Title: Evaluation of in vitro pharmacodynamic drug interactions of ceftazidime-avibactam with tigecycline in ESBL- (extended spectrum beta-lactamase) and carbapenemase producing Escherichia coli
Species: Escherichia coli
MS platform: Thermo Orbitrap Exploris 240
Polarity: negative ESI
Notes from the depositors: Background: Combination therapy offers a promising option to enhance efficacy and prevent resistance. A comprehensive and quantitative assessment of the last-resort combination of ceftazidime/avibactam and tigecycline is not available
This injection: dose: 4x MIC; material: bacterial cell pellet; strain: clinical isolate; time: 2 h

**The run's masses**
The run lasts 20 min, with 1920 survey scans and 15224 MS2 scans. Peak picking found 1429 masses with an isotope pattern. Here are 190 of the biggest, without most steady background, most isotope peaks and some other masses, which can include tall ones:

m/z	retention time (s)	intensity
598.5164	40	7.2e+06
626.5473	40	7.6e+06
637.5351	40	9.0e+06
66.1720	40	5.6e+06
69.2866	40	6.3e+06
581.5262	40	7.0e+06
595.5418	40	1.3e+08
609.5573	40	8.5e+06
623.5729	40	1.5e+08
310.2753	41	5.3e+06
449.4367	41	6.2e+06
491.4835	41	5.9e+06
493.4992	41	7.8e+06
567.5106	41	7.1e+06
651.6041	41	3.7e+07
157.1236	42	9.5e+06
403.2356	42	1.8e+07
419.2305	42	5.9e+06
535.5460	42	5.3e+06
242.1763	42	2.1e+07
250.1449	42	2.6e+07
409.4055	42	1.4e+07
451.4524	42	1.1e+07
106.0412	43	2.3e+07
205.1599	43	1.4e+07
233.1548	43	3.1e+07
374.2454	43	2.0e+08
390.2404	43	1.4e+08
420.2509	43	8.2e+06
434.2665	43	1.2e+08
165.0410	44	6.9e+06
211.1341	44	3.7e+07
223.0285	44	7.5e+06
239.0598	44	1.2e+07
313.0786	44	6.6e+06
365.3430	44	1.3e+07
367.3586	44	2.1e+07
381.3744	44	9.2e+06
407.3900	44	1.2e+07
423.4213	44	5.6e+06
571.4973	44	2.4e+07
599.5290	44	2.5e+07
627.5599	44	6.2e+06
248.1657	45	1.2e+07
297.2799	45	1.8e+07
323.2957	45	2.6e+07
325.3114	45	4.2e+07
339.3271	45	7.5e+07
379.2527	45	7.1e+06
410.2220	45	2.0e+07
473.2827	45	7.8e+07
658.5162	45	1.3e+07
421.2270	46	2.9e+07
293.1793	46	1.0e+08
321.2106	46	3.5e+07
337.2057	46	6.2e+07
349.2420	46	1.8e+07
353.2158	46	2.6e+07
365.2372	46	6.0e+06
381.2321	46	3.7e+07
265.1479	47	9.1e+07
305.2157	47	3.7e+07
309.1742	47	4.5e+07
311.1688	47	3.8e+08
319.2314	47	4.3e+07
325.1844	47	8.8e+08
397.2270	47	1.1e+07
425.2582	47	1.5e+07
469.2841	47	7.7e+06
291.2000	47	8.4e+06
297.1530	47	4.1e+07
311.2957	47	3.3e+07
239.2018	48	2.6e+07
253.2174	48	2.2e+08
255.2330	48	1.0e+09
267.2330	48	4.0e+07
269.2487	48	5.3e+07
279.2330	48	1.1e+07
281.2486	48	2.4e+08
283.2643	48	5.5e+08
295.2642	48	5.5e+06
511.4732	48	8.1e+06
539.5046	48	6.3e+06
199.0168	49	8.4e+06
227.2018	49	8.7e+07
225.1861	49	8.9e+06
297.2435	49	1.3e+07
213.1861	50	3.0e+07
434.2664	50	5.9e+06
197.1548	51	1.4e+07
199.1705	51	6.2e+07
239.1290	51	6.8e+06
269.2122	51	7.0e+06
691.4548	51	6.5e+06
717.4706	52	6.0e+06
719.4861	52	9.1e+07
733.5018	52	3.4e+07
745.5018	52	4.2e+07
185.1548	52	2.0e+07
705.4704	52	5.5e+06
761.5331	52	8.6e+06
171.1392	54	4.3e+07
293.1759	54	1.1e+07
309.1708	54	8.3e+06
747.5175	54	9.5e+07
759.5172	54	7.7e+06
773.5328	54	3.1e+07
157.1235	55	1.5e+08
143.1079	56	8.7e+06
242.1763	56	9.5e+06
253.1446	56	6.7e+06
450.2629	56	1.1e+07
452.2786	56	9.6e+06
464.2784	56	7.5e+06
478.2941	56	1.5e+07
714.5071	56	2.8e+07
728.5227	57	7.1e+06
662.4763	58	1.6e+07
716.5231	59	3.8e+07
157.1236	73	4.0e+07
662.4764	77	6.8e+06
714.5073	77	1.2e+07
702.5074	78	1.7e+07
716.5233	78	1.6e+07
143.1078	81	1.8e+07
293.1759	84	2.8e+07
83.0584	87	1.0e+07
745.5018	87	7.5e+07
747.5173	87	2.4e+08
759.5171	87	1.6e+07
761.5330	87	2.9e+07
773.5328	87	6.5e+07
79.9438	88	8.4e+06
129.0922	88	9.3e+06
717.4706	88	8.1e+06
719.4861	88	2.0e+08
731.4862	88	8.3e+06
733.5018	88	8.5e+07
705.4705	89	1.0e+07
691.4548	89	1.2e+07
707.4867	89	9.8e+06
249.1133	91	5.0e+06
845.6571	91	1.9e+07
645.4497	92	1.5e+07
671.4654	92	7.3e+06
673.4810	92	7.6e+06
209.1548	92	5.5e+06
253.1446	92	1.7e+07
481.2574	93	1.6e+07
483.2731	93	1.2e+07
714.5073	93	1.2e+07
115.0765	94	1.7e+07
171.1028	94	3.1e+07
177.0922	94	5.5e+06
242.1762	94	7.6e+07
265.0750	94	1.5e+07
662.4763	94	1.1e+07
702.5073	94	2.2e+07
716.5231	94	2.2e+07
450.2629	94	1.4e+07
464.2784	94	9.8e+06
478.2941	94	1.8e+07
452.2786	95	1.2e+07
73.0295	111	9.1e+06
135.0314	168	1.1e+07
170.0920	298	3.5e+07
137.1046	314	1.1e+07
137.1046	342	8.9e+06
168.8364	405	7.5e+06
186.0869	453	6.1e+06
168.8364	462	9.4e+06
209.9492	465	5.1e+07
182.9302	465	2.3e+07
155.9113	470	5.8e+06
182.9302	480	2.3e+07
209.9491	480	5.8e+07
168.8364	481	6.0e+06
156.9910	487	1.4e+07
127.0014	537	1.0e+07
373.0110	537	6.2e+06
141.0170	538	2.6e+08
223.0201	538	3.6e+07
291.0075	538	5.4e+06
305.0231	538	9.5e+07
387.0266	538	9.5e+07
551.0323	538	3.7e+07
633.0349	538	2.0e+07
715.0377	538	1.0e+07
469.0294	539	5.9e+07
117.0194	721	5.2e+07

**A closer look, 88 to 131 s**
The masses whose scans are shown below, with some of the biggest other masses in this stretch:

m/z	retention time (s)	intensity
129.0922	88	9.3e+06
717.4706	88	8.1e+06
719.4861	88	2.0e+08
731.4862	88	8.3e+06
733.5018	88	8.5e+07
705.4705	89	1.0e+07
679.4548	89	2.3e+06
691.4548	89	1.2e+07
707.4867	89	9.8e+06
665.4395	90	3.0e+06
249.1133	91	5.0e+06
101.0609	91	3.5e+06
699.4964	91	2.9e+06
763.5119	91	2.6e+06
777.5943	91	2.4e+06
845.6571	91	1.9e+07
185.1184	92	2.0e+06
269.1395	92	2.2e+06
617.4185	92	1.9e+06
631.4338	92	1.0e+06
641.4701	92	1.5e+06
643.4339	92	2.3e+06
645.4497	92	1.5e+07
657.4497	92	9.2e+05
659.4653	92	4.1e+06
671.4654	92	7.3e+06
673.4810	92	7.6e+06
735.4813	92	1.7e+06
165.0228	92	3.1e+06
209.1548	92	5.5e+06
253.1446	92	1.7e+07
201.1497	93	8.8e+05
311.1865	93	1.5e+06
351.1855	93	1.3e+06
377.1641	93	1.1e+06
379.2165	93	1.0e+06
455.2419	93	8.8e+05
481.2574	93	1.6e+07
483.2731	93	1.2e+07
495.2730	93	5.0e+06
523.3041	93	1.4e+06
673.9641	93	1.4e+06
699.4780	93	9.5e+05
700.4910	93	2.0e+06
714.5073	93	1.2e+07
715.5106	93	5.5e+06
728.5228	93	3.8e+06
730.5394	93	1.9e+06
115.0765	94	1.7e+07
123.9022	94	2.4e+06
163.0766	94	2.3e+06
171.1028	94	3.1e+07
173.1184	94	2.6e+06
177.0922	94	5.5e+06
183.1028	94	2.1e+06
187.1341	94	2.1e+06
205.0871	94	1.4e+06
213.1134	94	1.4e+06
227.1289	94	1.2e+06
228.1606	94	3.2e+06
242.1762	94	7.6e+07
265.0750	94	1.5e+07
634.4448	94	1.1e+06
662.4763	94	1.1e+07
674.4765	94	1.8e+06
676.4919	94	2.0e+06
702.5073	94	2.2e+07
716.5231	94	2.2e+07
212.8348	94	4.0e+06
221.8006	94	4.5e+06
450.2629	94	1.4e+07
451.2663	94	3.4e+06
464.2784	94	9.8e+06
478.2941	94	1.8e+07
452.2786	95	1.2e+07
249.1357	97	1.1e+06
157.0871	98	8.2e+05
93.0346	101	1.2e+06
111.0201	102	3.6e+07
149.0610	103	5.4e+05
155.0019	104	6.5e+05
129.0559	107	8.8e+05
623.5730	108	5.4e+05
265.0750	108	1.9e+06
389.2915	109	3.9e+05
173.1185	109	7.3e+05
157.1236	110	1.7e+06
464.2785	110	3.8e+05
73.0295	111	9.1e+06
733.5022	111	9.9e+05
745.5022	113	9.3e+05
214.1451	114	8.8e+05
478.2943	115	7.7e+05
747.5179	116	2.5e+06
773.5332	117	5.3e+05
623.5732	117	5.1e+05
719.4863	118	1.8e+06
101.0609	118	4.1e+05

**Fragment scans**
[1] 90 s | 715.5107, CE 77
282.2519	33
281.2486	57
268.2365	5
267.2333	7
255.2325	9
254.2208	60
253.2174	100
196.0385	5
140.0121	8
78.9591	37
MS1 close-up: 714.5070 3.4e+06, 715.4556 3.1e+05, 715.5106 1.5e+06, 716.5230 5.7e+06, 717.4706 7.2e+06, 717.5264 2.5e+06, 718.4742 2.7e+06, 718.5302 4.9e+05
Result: [M-H]- of PE 34:2, C39H74NO8P. The selected precursor is its M+1 isotope peak.

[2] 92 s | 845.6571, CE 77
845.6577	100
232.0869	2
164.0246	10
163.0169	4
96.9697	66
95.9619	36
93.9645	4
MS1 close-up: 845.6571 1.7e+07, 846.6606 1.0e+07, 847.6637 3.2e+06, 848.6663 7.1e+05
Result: [M-H]- of C55H91O4P, probably undecaprenyl phosphate, CC(C)=CCCC(C)=CCCC(C)=CCCC(C)=CCCC(C)=CCCC(C)=CCCC(C)=CCCC(C)=CCCC(C)=CCCC(C)=CCCC(C)=CCOP(=O)(O)O.
Possible structures for C55H91O4P [M-H]- (probability): undecaprenyl phosphate, CC(C)=CCCC(C)=CCCC(C)=CCCC(C)=CCCC(C)=CCCC(C)=CCCC(C)=CCCC(C)=CCCC(C)=CCCC(C)=CCCC(C)=CCOP(=O)(O)O 0.72; other 0.28
Peak formulas, by exact mass: 96.9697: H2O4P- dihydrogen phosphate; 163.0169: C5H8O4P-; 845.6577: C55H90O4P- precursor

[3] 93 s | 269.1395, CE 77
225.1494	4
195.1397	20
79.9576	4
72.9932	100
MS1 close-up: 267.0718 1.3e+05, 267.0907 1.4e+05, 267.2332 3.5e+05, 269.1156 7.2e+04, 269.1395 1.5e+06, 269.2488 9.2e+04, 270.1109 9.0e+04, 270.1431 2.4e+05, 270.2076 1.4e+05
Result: Tentatively O=C(O)C(O)C(C(=O)O)C12CCCCC1CCCC2 (C14H22O5, [M-H]-).
Possible structures for C14H22O5 [M-H]- (probability): O=C(O)C(O)C(C(=O)O)C12CCCCC1CCCC2 0.51; O=C(O)C(O)C(C(=O)O)C1CCCC2CCCCC21 0.05; other 0.44
Peak formulas, by exact mass: 72.9932: C2HO3- (C12H20O2 lost); 195.1397: C12H19O2- (C2H2O3 lost); 225.1494: C13H21O3- (CO2 lost)

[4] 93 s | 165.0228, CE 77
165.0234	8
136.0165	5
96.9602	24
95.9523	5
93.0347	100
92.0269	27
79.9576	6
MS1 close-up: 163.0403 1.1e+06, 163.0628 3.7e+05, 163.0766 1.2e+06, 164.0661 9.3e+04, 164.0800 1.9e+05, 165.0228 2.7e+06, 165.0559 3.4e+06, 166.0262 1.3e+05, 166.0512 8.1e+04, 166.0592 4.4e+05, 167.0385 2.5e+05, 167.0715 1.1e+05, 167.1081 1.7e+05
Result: The ion is C5H9O4S-. This scan alone may not settle the call. Some main peaks are unassigned, so the spectrum may be mixed. The spectrum may be mixed.

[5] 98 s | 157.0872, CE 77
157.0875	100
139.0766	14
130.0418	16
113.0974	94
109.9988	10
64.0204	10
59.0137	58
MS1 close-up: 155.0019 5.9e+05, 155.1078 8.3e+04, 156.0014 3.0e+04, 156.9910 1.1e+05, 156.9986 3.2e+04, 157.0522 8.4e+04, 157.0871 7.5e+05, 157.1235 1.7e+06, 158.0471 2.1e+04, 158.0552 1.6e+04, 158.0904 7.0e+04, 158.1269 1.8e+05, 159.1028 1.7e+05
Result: Ion C8H13O3-, likely [M-H]- of C8H14O3; structure open. The spectrum may be mixed.
Peak formulas, by exact mass: 59.0137: C2H3O2- (C6H10O lost); 113.0974: C7H13O- (CO2 lost); 139.0766: C8H11O2- (H2O lost); 157.0875: C8H13O3- precursor

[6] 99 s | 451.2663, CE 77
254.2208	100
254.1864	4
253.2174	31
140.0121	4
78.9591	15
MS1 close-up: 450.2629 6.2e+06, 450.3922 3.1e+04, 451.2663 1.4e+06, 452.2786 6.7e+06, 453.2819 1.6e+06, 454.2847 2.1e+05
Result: The ion is C21H41NO7P-. The selected precursor is its M+1 isotope peak.

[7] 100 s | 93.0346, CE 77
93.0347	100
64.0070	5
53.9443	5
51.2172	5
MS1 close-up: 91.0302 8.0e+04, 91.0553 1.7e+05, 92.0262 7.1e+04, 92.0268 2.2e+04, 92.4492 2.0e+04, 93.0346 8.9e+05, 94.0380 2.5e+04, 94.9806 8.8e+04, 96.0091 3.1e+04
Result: Tentative composition C6H5O-. Possibly formed in the source.

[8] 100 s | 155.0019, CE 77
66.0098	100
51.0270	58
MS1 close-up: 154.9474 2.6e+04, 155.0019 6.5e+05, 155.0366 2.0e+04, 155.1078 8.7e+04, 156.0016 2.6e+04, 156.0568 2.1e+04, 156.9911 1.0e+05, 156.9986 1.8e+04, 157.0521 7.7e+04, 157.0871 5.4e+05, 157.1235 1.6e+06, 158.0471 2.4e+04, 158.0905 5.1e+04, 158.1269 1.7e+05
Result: Tentative composition C3H7O5S-. This scan alone may not settle the call.

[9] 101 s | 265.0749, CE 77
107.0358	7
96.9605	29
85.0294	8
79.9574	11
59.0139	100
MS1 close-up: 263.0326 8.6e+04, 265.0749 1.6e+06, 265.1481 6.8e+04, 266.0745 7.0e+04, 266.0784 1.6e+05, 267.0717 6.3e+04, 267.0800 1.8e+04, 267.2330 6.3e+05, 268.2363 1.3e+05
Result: Ion C10H17O6S-, likely [M-H]- of C10H18O6S; structure open. This scan alone may not settle the call.
Peak formulas, by exact mass: 59.0139: C2H3O2-; 85.0294: C4H5O2- (C6H12O4S lost); 96.9605: HO4S- (C10H16O2 lost); 107.0358: C3H7O4- (C7H10O2S lost)

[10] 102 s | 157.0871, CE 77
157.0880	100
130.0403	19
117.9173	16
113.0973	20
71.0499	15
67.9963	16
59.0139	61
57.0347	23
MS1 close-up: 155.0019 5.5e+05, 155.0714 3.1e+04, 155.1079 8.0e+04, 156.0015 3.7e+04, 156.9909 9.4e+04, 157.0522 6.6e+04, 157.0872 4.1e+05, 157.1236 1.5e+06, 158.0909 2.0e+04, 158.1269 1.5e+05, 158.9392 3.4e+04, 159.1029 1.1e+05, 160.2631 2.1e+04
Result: Ion C8H13O3-, likely [M-H]- of C8H14O3; structure open. The spectrum may be mixed.
Possible structures for C8H14O3 [M-H]- (probability): 4-tert-butyl-5-hydroxyoxolan-2-one, CC(C)(C)C1CC(=O)OC1O 0.11; 3,3-dimethyl-5-oxohexanoic acid, CC(=O)CC(C)(C)CC(=O)O 0.05; Tetrahydro-4-hydroxy-6-propylpyran-2-one, CCCC1CC(O)CC(=O)O1 0.05; other 0.79
Peak formulas, by exact mass: 57.0347: C3H5O- (C5H8O2 lost); 59.0139: C2H3O2- (C6H10O lost); 71.0499: C4H7O- (C4H6O2 lost); 113.0973: C7H13O- (CO2 lost); 157.0880: C8H13O3- precursor

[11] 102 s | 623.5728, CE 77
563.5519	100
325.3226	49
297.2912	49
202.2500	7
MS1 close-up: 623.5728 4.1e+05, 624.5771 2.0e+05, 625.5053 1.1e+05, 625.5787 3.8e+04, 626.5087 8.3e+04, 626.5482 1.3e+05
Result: Tentatively N-[2-(hexadecanoylamino)ethyl]octadecanamide, CCCCCCCCCCCCCCCCCC(=O)NCCNC(=O)CCCCCCCCCCCCCCC or a related isomer (C36H72N2O2, [M+CH3COO]-).
Possible structures for C36H72N2O2 [M+CH3COO]- (probability): N-[2-(hexadecanoylamino)ethyl]octadecanamide, CCCCCCCCCCCCCCCCCC(=O)NCCNC(=O)CCCCCCCCCCCCCCC 0.35; other 0.65
Peak formulas, by exact mass: 297.2912: C18H37N2O-; 325.3226: C20H41N2O-; 563.5519: C36H71N2O2- (C2H4O2 lost)

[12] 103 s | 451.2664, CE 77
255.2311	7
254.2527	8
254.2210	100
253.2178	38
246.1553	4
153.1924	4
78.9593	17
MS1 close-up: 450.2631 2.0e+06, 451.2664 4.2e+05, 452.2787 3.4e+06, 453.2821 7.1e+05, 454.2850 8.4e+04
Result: The ion is C21H41NO7P-. The selected precursor is its M+1 isotope peak.

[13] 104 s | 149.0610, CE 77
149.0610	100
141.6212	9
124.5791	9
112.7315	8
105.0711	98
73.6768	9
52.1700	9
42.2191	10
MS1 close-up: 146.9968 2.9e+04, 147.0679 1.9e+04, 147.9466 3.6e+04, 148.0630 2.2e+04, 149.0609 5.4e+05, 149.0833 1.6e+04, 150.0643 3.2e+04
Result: Ion C9H9O2-, likely [M-H]- of C9H10O2; structure open. This scan alone may not settle the call.
Possible structures for C9H10O2 [M-H]- (probability): Hydratropic acid, CC(C(=O)O)c1ccccc1 0.10; 2,4-dimethylbenzoic acid, Cc1ccc(C(=O)O)c(C)c1 0.07; 4-methylcyclohepta-1,3,6-triene-1-carboxylic acid, CC1=CC=C(C(=O)O)C=CC1 0.04; 3,4-Dimethylbenzoic acid, Cc1ccc(C(=O)O)cc1C 0.03; 2,5-dimethylbenzoic acid, Cc1ccc(C)c(C(=O)O)c1 0.03; other 0.73
Peak formulas, by exact mass: 105.0711: C8H9- (CO2 lost); 149.0610: C9H9O2- precursor

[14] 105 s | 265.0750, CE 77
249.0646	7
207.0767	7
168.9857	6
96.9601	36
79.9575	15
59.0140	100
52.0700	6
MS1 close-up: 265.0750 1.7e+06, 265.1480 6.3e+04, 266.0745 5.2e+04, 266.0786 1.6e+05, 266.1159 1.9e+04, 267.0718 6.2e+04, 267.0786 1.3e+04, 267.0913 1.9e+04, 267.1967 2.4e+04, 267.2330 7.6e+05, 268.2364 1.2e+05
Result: Tentative composition C10H17O6S-. This scan alone may not settle the call.
Peak formulas, by exact mass: 59.0140: C2H3O2-; 96.9601: HO4S- (C10H16O2 lost)

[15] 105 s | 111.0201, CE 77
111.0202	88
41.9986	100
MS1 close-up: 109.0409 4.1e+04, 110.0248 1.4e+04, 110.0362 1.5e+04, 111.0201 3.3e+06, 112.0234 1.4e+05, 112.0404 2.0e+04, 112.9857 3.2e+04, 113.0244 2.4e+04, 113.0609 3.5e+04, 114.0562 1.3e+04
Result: The ion is C4H3N2O2-. This scan alone may not settle the call.
Peak formulas, by exact mass: 41.9986: CNO- (C3H3NO lost); 111.0202: C4H3N2O2- precursor

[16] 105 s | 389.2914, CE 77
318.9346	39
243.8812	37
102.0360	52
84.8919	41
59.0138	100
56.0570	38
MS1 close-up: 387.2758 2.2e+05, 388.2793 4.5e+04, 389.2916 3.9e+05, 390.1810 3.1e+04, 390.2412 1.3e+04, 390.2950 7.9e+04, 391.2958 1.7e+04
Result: Tentative composition C21H41O6-. Some main peaks are unassigned, so the spectrum may be mixed.

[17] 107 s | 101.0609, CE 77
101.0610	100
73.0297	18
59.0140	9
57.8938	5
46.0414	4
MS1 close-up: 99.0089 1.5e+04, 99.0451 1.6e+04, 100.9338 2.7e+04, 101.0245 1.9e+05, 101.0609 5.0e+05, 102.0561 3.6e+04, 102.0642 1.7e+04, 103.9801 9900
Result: Ion C5H9O2-, likely [M-H]- of C5H10O2; structure open.
Possible structures for C5H10O2 [M-H]- (probability): 2-methylcyclobutane-1,1-diol, CC1CCC1(O)O 0.44; Ethyl propionate, CCOC(=O)CC 0.10; 2-methoxy-3-methylcyclopropan-1-ol, COC1C(C)C1O 0.03; other 0.43
Peak formulas, by exact mass: 59.0140: C2H3O2- (C3H6 lost); 73.0297: C3H5O2- (C2H4 lost); 101.0610: C5H9O2- precursor

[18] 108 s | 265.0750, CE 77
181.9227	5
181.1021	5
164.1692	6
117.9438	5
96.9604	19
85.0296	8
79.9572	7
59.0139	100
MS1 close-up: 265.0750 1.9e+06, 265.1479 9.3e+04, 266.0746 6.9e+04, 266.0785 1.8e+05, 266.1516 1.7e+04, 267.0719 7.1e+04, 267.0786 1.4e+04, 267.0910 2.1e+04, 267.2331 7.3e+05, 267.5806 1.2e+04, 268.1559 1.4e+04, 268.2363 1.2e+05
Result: Ion C10H17O6S-, likely [M-H]- of C10H18O6S; structure open. This scan alone may not settle the call.
Peak formulas, by exact mass: 59.0139: C2H3O2-; 85.0296: C4H5O2- (C6H12O4S lost); 96.9604: HO4S- (C10H16O2 lost)

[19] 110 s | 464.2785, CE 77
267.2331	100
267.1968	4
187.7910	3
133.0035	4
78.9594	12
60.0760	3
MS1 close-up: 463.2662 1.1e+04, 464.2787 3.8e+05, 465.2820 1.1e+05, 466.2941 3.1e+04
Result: Tentatively the lipid LPE 17:1 (C22H44NO7P, [M-H]-).
Peak formulas, by exact mass: 78.9594: O3P-; 267.2331: C17H31O2- (C5H12NO5P lost)

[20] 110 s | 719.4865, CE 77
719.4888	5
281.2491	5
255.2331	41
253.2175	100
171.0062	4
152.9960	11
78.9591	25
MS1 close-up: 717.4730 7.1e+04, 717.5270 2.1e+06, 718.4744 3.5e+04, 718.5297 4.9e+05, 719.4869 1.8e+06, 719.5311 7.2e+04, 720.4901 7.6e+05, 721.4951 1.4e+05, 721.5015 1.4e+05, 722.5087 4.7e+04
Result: Fragments are those of a phosphatidylglycerol (or its isomer BMP). Mass fits PG 16:0_16:1, C38H73O10P, as [M-H]-.
Peak formulas, by exact mass: 78.9591: O3P-; 152.9960: C3H6O5P-; 253.2175: C16H29O2-; 255.2331: C16H31O2-; 281.2491: C18H33O2-; 719.4888: C38H72O10P- precursor

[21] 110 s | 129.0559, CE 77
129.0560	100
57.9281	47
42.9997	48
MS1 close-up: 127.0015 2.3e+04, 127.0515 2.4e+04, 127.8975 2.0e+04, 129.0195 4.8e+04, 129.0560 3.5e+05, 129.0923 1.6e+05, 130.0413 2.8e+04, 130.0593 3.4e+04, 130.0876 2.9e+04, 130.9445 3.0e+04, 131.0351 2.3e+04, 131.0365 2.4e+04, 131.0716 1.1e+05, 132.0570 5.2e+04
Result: The ion is C6H9O3-. This scan alone may not settle the call.

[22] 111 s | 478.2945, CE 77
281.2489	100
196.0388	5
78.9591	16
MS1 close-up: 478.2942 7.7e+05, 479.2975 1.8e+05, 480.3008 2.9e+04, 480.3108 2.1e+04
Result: Lipid: LPE 18:1 (C23H46NO7P, [M-H]-).
Peak formulas, by exact mass: 78.9591: O3P-; 196.0388: C5H11NO5P-; 281.2489: C18H33O2- (C5H12NO5P lost)

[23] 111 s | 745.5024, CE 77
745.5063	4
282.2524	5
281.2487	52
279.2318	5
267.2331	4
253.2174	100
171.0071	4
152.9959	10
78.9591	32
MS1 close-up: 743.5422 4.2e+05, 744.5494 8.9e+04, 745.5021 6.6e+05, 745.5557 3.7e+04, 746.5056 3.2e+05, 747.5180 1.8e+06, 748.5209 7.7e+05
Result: phosphatidylglycerol (or its isomer BMP); PG 16:1_18:1; C40H75O10P; [M-H]-.
Peak formulas, by exact mass: 78.9591: O3P-; 152.9959: C3H6O5P-; 253.2174: C16H29O2-; 281.2487: C18H33O2-; 745.5063: C40H74O10P- precursor

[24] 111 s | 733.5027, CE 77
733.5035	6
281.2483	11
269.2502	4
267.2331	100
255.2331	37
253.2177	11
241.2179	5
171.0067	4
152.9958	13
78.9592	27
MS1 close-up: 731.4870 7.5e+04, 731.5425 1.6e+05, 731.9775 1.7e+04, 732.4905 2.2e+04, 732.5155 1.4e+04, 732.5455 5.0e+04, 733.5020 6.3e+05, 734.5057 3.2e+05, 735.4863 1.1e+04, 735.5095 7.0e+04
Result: [M-H]- of PG 16:0_17:1, C39H75O10P (rule-based lipid annotation). Double-bond positions are not determined.
Peak formulas, by exact mass: 78.9592: O3P-; 152.9958: C3H6O5P-; 171.0067: C3H8O6P-; 241.2179: C15H29O2-; 253.2177: C16H29O2-; 255.2331: C16H31O2-; 267.2331: C17H31O2-; 281.2483: C18H33O2-; 733.5035: C39H74O10P- precursor

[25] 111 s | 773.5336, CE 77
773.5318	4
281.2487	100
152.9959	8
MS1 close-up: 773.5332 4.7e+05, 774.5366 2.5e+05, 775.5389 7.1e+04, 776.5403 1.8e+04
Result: Ion C42H78O10P-, likely [M-H]- of C42H79O10P; structure open.
Peak formulas, by exact mass: 152.9959: C3H6O5P-; 281.2487: C18H33O2-; 773.5318: C42H78O10P- precursor

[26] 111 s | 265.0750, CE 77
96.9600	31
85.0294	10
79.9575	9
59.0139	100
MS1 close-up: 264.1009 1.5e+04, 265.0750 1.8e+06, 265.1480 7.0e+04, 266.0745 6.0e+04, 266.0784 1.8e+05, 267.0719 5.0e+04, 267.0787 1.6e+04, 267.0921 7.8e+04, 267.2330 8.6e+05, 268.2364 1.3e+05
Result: Ion C10H17O6S-, likely [M-H]- of C10H18O6S; structure open. This scan alone may not settle the call.
Peak formulas, by exact mass: 59.0139: C2H3O2-; 85.0294: C4H5O2- (C6H12O4S lost); 96.9600: HO4S- (C10H16O2 lost)

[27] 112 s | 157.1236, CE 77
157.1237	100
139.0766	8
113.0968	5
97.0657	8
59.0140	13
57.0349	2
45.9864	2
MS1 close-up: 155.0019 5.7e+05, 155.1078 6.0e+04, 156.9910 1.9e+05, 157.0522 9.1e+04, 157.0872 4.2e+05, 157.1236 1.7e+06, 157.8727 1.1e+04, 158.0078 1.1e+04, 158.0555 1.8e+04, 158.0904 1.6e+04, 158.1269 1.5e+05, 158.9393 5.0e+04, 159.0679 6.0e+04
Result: Ion C9H17O2-, likely [M-H]- of C9H18O2; structure open.
Possible structures for C9H18O2 [M-H]- (probability): Heptyl acetate, CCCCCCCOC(C)=O 0.10; 7-methyloctanoic acid, CC(C)CCCCCC(=O)O 0.04; Perlargonic acid, CCCCCCCCC(=O)O 0.04; other 0.82
Peak formulas, by exact mass: 57.0349: C3H5O- (C6H12O lost); 59.0140: C2H3O2- (C7H14 lost); 97.0657: C6H9O- (C3H8O lost); 113.0968: C7H13O- (C2H4O lost); 157.1237: C9H17O2- precursor

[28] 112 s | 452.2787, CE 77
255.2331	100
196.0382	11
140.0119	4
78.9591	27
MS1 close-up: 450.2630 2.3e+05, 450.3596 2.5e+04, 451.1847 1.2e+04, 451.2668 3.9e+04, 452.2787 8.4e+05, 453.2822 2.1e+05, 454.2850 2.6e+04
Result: lysophosphatidylethanolamine; LPE 16:0; C21H44NO7P; [M-H]-.
Peak formulas, by exact mass: 78.9591: O3P-; 140.0119: C2H7NO4P-; 196.0382: C5H11NO5P-; 255.2331: C16H31O2- (C5H12NO5P lost)

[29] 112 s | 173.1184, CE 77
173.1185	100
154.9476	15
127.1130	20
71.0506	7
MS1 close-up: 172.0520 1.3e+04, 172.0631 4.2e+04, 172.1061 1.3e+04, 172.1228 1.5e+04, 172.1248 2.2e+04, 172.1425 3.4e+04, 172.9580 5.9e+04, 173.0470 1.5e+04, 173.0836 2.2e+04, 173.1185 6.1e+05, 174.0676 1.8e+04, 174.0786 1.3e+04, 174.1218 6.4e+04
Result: The ion is C9H17O3-.
Peak formulas, by exact mass: 71.0506: C4H7O- (C5H10O2 lost); 127.1130: C8H15O- (CH2O2 lost); 173.1185: C9H17O3- precursor

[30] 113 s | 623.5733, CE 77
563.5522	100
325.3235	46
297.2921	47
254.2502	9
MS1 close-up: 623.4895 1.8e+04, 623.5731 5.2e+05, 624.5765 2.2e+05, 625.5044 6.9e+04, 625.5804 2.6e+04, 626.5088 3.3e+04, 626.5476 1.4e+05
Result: Tentatively N-[2-(hexadecanoylamino)ethyl]octadecanamide, CCCCCCCCCCCCCCCCCC(=O)NCCNC(=O)CCCCCCCCCCCCCCC or a related isomer (C36H72N2O2, [M+CH3COO]-).
Possible structures for C36H72N2O2 [M+CH3COO]- (probability): N-[2-(hexadecanoylamino)ethyl]octadecanamide, CCCCCCCCCCCCCCCCCC(=O)NCCNC(=O)CCCCCCCCCCCCCCC 0.35; other 0.65
Peak formulas, by exact mass: 297.2921: C18H37N2O-; 325.3235: C20H41N2O-; 563.5522: C36H71N2O2- (C2H4O2 lost)

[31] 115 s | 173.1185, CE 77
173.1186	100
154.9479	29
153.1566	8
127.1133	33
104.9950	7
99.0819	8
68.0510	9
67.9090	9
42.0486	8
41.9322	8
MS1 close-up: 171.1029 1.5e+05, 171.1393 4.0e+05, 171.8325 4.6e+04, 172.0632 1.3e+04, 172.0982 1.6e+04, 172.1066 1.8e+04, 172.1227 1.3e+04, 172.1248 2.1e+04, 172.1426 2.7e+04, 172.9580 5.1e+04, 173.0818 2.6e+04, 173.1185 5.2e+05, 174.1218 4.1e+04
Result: Tentative composition C9H17O3-.

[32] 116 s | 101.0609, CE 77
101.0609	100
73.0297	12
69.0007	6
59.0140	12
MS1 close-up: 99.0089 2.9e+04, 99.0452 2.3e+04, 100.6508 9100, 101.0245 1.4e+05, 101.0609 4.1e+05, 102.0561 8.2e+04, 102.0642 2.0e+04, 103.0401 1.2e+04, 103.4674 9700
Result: Ion C5H9O2-, likely [M-H]- of C5H10O2; structure open.
Possible structures for C5H10O2 [M-H]- (probability): 2-methylcyclobutane-1,1-diol, CC1CCC1(O)O 0.37; Ethyl propionate, CCOC(=O)CC 0.07; 1-hydroperoxy-3-methylbut-2-ene, CC(C)=CCOO 0.03; other 0.53
Peak formulas, by exact mass: 59.0140: C2H3O2- (C3H6 lost); 73.0297: C3H5O2- (C2H4 lost); 101.0609: C5H9O2- precursor

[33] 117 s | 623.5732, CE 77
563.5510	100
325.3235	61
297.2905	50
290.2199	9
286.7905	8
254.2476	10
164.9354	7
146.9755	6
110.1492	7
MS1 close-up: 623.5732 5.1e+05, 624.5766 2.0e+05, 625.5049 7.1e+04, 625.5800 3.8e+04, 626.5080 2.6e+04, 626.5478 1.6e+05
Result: Tentatively N-[2-(hexadecanoylamino)ethyl]octadecanamide, CCCCCCCCCCCCCCCCCC(=O)NCCNC(=O)CCCCCCCCCCCCCCC or a related isomer (C36H72N2O2, [M+CH3COO]-).
Possible structures for C36H72N2O2 [M+CH3COO]- (probability): N-[2-(hexadecanoylamino)ethyl]octadecanamide, CCCCCCCCCCCCCCCCCC(=O)NCCNC(=O)CCCCCCCCCCCCCCC 0.35; other 0.65
Peak formulas, by exact mass: 297.2905: C18H37N2O-; 325.3235: C20H41N2O-; 563.5510: C36H71N2O2- (C2H4O2 lost)

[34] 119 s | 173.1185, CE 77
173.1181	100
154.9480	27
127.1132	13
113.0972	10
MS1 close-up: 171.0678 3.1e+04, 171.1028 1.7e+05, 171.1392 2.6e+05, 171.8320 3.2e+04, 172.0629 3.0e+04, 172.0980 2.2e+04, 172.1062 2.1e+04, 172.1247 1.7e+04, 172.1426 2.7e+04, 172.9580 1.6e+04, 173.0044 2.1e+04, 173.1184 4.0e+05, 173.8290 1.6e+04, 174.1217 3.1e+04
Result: The ion is C9H17O3-.

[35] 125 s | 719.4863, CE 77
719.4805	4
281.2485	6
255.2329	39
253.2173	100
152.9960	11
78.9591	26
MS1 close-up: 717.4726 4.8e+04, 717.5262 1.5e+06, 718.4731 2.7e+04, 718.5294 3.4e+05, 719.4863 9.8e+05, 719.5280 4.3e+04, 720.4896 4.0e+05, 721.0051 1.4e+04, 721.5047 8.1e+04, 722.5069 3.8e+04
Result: [M-H]- of PG 16:0_16:1, C38H73O10P (rule-based lipid annotation). Chain lengths come from the fragments; sn-positions and double-bond positions are open.
Peak formulas, by exact mass: 78.9591: O3P-; 152.9960: C3H6O5P-; 253.2173: C16H29O2-; 255.2329: C16H31O2-; 281.2485: C18H33O2-; 719.4805: C38H72O10P- precursor

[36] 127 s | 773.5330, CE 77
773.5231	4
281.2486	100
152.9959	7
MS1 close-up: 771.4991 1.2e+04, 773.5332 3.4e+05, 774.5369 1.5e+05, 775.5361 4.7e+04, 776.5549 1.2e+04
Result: Ion C42H78O10P-, likely [M-H]- of C42H79O10P; structure open.
Peak formulas, by exact mass: 152.9959: C3H6O5P-; 281.2486: C18H33O2-

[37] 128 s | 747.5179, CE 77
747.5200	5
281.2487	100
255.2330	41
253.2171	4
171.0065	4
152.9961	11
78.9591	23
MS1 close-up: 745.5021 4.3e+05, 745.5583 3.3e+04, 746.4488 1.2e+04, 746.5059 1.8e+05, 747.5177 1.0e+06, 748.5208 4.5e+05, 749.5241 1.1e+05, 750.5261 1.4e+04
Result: PG 16:0_18:1, C40H77O10P, [M-H]-; phosphatidylglycerol (or its isomer BMP) by its class-specific fragments.
Peak formulas, by exact mass: 78.9591: O3P-; 152.9961: C3H6O5P-; 255.2330: C16H31O2-; 281.2487: C18H33O2-; 747.5200: C40H76O10P- precursor

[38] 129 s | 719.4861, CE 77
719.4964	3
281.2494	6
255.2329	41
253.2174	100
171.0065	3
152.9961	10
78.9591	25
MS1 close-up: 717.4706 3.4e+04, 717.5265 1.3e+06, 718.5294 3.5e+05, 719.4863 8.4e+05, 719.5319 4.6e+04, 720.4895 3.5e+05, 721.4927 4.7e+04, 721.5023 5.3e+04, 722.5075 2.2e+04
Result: Fragments are those of a phosphatidylglycerol (or its isomer BMP). Mass fits PG 16:0_16:1, C38H73O10P, as [M-H]-.
Peak formulas, by exact mass: 78.9591: O3P-; 152.9961: C3H6O5P-; 253.2174: C16H29O2-; 255.2329: C16H31O2-; 281.2494: C18H33O2-

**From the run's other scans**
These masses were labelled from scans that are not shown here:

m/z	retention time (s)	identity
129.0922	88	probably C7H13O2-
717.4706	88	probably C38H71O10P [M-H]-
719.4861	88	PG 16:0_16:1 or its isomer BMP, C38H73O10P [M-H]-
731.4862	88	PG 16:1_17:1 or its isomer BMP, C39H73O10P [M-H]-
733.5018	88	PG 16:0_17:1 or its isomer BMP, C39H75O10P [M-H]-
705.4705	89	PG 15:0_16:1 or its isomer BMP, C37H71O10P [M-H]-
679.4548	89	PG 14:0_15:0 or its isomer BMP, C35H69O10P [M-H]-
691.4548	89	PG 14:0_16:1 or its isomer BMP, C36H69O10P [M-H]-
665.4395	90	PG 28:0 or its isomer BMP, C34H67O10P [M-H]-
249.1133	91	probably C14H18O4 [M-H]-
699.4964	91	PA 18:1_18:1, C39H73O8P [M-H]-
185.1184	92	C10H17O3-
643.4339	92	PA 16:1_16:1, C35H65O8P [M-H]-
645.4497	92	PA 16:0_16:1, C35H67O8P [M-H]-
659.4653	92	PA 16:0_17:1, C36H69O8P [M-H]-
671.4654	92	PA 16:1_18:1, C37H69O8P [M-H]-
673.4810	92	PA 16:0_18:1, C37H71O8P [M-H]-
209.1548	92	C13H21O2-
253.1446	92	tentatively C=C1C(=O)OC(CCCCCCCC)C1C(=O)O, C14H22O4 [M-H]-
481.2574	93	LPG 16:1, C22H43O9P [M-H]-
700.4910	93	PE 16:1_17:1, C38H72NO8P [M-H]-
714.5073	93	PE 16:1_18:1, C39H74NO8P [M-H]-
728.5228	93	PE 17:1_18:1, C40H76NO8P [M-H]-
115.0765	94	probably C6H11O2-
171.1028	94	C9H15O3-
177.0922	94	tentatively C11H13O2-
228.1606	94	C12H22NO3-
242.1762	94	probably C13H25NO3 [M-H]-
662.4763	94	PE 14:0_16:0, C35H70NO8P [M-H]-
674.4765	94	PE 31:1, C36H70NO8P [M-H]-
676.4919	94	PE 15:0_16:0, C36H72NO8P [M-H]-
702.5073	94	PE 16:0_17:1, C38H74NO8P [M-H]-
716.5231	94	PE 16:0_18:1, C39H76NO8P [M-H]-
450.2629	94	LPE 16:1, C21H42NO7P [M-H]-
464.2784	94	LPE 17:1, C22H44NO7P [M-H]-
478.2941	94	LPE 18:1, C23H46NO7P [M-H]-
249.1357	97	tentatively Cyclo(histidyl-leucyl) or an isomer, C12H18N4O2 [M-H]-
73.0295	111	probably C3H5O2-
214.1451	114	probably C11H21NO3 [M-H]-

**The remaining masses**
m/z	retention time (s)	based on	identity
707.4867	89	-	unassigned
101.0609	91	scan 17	probably C5H10O2 [M-H]-
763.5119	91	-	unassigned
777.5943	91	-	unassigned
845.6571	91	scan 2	likely undecaprenyl phosphate, C55H91O4P [M-H]-
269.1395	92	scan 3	tentatively O=C(O)C(O)C(C(=O)O)C12CCCCC1CCCC2, C14H22O5 [M-H]-
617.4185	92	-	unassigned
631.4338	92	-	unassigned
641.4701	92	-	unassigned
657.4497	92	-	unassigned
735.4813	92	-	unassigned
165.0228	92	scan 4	probably C5H9O4S- (the spectrum may be mixed)
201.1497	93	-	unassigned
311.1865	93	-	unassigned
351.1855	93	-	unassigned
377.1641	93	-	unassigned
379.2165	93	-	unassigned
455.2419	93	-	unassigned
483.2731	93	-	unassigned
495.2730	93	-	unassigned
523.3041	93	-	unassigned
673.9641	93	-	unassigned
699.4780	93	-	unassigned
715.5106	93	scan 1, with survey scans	probably an isotope peak of 714.5073
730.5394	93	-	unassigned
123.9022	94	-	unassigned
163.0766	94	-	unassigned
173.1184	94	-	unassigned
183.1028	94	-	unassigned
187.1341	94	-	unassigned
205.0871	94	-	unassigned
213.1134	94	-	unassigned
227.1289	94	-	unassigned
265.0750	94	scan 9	probably C10H18O6S [M-H]-
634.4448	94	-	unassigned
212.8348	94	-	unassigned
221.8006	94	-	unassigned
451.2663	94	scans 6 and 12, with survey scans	probably an isotope peak of 450.2629
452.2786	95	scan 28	LPE 16:0, C21H44NO7P [M-H]-
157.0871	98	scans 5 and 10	probably C8H14O3 [M-H]- (the spectrum may be mixed)
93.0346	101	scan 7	tentatively C6H5O-
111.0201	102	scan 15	probably C4H3N2O2-
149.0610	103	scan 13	probably C9H10O2 [M-H]-
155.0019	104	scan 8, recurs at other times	tentatively C3H7O5S- (perhaps background, or a peak's tail)
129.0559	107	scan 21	probably C6H9O3-
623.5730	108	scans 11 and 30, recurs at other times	tentatively N-[2-(hexadecanoylamino)ethyl]octadecanamide or an isomer, C36H72N2O2 [M+CH3COO]-, usually a lab contaminant (perhaps background, or a peak's tail)
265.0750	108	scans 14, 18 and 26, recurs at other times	probably C10H18O6S [M-H]- (perhaps background, or a peak's tail)
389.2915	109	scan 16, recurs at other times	tentatively C21H41O6- (the spectrum may be mixed) (perhaps background, or a peak's tail)
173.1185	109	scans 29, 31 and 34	C9H17O3-
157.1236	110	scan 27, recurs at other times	probably C9H18O2 [M-H]- (perhaps background, or a peak's tail)
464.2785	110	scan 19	tentatively LPE 17:1, C22H44NO7P [M-H]-, often an added standard
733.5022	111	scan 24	PG 16:0_17:1 or its isomer BMP, C39H75O10P [M-H]-
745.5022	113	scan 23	PG 16:1_18:1 or its isomer BMP, C40H75O10P [M-H]-
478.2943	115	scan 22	LPE 18:1, C23H46NO7P [M-H]-
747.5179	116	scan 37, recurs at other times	PG 16:0_18:1 or its isomer BMP, C40H77O10P [M-H]- (perhaps background, or a peak's tail)
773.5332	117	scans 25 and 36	probably C42H79O10P [M-H]-
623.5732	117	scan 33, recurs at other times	tentatively N-[2-(hexadecanoylamino)ethyl]octadecanamide or an isomer, C36H72N2O2 [M+CH3COO]-, usually a lab contaminant (perhaps background, or a peak's tail)
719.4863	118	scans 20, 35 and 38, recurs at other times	PG 16:0_16:1 or its isomer BMP, C38H73O10P [M-H]- (perhaps background, or a peak's tail)
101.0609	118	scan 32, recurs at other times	probably C5H10O2 [M-H]- (perhaps background, or a peak's tail)